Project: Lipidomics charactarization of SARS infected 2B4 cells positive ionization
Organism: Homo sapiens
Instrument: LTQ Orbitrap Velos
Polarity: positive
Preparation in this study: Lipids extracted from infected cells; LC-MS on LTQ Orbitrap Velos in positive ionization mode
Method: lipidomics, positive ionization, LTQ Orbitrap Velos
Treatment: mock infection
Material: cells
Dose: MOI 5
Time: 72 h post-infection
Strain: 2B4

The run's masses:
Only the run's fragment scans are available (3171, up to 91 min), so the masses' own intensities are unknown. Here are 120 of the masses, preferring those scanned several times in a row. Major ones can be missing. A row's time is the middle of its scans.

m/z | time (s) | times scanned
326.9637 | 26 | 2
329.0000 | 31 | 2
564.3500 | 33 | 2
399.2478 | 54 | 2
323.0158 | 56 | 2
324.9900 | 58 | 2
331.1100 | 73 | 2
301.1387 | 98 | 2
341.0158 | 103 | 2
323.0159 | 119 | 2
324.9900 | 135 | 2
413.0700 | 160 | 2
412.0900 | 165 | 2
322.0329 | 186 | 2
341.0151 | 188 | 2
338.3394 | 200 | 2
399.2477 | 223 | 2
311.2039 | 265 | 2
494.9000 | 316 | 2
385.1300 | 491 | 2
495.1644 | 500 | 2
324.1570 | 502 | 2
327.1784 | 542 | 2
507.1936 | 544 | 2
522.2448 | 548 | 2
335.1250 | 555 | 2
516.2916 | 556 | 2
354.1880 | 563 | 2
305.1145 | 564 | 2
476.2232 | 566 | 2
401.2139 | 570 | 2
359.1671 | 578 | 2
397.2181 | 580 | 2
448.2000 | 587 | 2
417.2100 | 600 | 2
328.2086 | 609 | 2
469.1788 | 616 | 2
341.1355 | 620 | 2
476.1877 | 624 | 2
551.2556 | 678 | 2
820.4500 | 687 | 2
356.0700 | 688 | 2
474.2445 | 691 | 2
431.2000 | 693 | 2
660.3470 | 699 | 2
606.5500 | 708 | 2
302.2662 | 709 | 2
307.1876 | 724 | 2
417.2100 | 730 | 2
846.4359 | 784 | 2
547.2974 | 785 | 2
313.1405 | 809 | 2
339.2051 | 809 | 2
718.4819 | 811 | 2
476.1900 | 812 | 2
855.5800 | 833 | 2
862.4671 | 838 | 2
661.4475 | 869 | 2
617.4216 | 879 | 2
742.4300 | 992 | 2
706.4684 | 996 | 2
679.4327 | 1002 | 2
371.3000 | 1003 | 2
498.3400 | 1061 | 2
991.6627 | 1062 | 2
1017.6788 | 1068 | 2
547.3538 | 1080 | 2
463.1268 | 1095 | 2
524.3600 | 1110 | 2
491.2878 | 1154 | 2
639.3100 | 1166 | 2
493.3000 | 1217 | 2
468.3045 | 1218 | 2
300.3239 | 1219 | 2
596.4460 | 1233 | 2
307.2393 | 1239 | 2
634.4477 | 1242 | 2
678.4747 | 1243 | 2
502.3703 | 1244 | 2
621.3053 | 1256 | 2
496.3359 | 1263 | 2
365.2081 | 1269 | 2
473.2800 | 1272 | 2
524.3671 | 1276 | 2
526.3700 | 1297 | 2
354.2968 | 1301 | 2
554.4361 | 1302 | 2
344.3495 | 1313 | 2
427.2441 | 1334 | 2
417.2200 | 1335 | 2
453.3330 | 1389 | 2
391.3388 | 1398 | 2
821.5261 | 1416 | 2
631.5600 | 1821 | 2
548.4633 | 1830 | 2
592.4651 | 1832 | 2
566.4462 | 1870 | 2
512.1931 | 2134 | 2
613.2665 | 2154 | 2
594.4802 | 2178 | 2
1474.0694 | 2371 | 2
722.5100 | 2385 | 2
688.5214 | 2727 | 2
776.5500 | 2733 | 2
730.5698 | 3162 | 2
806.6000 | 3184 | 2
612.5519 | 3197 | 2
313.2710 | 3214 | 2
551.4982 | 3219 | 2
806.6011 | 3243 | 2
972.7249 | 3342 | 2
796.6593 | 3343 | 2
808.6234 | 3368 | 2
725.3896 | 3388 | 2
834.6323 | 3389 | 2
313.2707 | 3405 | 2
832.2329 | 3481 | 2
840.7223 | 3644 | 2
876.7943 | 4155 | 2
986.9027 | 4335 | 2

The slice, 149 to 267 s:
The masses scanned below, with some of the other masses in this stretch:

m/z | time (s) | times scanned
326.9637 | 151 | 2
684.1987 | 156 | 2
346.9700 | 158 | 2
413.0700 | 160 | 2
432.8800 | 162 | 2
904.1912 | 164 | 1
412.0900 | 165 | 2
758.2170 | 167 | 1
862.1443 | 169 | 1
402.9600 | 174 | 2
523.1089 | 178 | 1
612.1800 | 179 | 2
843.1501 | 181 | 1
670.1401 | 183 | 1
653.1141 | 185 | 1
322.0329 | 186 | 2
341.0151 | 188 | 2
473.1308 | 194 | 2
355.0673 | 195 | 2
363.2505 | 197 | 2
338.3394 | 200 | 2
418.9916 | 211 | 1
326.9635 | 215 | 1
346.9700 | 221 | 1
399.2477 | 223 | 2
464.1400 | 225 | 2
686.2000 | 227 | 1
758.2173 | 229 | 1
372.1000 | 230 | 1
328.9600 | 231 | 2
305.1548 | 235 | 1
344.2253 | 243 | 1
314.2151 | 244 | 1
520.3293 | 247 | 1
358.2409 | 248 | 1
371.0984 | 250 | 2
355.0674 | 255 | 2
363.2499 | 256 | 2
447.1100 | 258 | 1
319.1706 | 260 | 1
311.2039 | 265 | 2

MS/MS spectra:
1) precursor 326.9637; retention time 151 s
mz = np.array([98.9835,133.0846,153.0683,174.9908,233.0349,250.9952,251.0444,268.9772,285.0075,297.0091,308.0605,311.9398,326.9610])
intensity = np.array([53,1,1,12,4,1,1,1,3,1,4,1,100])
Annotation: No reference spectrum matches. No formula scored well.

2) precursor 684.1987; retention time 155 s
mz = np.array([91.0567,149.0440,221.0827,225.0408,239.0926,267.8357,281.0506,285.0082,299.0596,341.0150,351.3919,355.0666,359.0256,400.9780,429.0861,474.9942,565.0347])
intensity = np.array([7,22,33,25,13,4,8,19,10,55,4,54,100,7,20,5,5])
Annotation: Reads as siloxane background ion.

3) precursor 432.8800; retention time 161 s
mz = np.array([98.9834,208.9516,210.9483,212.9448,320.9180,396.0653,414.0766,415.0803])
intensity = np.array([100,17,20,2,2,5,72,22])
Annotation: Reads as inorganic or metal-containing ion.

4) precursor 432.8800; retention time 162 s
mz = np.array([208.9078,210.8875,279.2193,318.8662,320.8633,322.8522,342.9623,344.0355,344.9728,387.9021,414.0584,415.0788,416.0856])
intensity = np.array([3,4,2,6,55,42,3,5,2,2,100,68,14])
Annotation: Reads as inorganic or metal-containing ion. This scan alone may not settle the call.

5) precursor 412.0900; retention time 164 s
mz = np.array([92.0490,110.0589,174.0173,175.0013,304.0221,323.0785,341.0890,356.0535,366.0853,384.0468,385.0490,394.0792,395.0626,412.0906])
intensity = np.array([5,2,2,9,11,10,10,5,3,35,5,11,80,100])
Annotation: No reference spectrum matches. No formula scored well. Mass differences fit NH3 to 395.0626, H2O to 394.0792. Low-mass fragments fit 92.0490 C6H6N+.

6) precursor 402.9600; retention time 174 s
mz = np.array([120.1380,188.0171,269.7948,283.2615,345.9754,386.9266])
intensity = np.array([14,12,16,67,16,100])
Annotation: Reads as inorganic or metal-containing ion.

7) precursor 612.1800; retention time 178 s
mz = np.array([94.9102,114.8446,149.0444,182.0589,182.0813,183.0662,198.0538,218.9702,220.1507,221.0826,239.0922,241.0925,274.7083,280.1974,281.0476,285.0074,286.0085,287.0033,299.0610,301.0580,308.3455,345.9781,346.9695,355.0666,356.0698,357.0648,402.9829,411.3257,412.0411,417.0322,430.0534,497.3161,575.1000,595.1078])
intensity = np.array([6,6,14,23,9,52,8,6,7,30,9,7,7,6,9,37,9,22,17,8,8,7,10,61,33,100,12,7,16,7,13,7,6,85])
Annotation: Reads as siloxane background ion. This scan alone may not settle the call.

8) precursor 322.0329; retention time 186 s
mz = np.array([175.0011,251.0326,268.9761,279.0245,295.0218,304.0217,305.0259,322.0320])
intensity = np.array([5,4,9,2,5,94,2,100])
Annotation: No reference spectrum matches. Ranked ion formulas (unconfirmed): C12H13NNaO6S+ 0.19. Mass differences fit H2O to 304.0217.

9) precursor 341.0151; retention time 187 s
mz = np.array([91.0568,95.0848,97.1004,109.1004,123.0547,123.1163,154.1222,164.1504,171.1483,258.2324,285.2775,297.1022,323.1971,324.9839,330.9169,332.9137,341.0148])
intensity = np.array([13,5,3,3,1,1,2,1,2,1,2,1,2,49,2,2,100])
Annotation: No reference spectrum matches. Ranked ion formulas (unconfirmed): C14H14ClN2O2S2+ 0.48. Low-mass fragments fit 109.1004 C8H13+, 97.1004 C7H13+, 95.0848 C7H11+.

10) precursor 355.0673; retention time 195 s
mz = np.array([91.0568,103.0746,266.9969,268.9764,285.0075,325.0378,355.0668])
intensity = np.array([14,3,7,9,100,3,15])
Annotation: Reads as siloxane background ion.

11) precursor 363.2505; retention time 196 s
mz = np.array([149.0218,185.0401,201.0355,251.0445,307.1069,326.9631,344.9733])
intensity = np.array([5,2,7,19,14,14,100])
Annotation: Tentative composition C22H35O4+. Much of the strong signal is not assigned to this ion.

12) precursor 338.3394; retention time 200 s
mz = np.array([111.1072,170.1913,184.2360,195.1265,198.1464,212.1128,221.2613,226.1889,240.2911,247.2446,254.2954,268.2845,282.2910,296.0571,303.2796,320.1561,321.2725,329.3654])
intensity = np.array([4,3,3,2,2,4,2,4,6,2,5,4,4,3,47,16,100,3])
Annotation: The ion is C22H44NO+. This scan alone may not settle the call. Much of the strong signal is not assigned to this ion.

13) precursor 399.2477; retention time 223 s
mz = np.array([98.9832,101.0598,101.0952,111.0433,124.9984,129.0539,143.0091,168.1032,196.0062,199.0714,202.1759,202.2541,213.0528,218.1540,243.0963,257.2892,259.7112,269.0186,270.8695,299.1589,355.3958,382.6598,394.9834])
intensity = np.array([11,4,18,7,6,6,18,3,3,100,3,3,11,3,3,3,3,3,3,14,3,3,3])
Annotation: [M+H]+ of C18H39O7P; probably Tri(butoxyethyl)phosphate, CCCCOCCOP(=O)(OCCOCCCC)OCCOCCCC or a near isomer. Likely class: Organic phosphoric acids and derivatives.
Possible structures for C18H39O7P [M+H]+ (probability):
- Tri(butoxyethyl)phosphate, CCCCOCCOP(=O)(OCCOCCCC)OCCOCCCC 44%
- something else 56%
Fragment ions:
- m/z 299.1589 C12H28O6P+
- m/z 199.0714 C6H16O5P+
- m/z 143.0091 C2H8O5P+
- m/z 129.0539 C6H9O3+
- m/z 124.9984 C2H6O4P+
- m/z 111.0433 C6H7O2+
- m/z 101.0952 C6H13O+
- m/z 98.9832 H4O4P+

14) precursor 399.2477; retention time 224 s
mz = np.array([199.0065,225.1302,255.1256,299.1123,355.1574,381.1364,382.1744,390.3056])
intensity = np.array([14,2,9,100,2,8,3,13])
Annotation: The ion is C18H40O7P+. This scan alone may not settle the call. Much of the strong signal is not assigned to this ion.

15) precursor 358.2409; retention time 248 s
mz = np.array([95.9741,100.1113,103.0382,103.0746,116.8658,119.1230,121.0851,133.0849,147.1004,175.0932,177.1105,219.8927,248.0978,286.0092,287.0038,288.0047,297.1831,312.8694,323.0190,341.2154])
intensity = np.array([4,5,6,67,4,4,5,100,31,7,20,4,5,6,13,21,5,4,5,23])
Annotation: Tentatively COCCOCCOCCOCCOCCOCCOCCO (C15H32O8, [M+NH4]+).
Possible structures for C15H32O8 [M+NH4]+ (probability):
- COCCOCCOCCOCCOCCOCCOCCO 63%
- something else 37%
Fragment ions:
- m/z 341.2154 C15H33O8+ (loss of NH3)
- m/z 177.1105 C8H17O4+
- m/z 147.1004 C7H15O3+
- m/z 133.0849 C6H13O3+
- m/z 121.0851 C5H13O3+
- m/z 103.0746 C5H11O2+
- m/z 103.0382 C4H7O3+

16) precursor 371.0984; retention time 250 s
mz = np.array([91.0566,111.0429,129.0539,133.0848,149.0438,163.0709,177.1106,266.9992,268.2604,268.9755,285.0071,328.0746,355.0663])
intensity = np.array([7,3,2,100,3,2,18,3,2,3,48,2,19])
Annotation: Reads as siloxane background ion.

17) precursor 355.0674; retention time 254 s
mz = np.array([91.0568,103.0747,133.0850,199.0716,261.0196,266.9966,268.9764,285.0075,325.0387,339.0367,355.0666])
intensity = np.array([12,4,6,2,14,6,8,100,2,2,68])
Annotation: Reads as siloxane background ion.

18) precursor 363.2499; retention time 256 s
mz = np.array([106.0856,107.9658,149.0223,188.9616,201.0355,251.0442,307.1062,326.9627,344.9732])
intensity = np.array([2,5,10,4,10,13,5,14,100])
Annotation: Tentative composition C22H35O4+. Much of the strong signal is not assigned to this ion.

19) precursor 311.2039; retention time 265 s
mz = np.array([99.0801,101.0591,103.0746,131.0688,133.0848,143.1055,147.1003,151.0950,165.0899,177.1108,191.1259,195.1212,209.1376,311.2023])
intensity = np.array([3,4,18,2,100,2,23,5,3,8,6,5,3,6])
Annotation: Ion C14H31O7+, likely [M+H]+ of C14H30O7; structure open. Likely class: Organooxygen compounds.
Possible structures for C14H30O7 [M+H]+ (probability):
- COCCOCCOCCOCCOCCOCCOC 24%
- OCCCOCCOCCOCCOCCOCCCO 6%
- CC(O)COC(C)COCCOCCOCCOCCO (in silico) 3%
- CC(O)COCCOCCOCCOCCOCC(C)O (in silico) 3%
- something else 64%
Fragment ions:
- m/z 311.2023 C14H31O7+ precursor
- m/z 195.1212 C8H19O5+
- m/z 191.1259 C9H19O4+
- m/z 177.1108 C8H17O4+
- m/z 151.0950 C6H15O4+
- m/z 147.1003 C7H15O3+
- m/z 133.0848 C6H13O3+
- m/z 103.0746 C5H11O2+
- m/z 101.0591 C5H9O2+

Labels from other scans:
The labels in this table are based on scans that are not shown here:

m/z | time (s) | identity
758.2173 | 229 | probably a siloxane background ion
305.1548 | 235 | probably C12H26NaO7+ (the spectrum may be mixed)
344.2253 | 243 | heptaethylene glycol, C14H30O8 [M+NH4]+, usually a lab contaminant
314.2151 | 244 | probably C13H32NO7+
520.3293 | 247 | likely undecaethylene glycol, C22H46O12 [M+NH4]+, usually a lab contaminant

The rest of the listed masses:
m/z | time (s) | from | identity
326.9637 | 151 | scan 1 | unlabelled
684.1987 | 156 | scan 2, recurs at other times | probably a siloxane background ion (perhaps background, or a peak's tail)
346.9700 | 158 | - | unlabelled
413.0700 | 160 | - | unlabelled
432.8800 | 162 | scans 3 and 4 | probably an inorganic or metal-containing ion
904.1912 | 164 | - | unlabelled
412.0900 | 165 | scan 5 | unlabelled
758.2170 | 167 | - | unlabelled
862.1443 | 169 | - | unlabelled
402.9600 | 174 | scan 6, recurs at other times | probably an inorganic or metal-containing ion (perhaps background, or a peak's tail)
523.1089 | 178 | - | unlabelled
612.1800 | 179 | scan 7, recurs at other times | probably a siloxane background ion (perhaps background, or a peak's tail)
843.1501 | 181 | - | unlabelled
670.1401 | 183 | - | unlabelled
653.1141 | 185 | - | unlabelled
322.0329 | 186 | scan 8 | unlabelled
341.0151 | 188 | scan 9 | unlabelled
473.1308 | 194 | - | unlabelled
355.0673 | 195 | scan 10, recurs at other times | probably a siloxane background ion (perhaps background, or a peak's tail)
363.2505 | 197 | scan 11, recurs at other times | tentatively C22H35O4+ (the spectrum may be mixed) (perhaps background, or a peak's tail)
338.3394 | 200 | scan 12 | probably C22H44NO+ (the spectrum may be mixed)
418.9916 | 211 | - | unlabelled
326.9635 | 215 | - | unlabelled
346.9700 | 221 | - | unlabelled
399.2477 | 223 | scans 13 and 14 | likely Tri(butoxyethyl)phosphate or an isomer, C18H39O7P [M+H]+, usually a lab contaminant
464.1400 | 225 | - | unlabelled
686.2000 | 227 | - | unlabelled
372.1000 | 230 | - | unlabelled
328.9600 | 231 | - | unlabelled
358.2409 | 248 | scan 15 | tentatively COCCOCCOCCOCCOCCOCCOCCO, C15H32O8 [M+NH4]+, usually a lab contaminant
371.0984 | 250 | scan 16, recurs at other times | probably a siloxane background ion (perhaps background, or a peak's tail)
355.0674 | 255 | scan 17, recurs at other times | probably a siloxane background ion (perhaps background, or a peak's tail)
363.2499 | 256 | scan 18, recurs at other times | tentatively C22H35O4+ (the spectrum may be mixed) (perhaps background, or a peak's tail)
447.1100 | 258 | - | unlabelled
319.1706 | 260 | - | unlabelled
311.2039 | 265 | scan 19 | probably C14H30O7 [M+H]+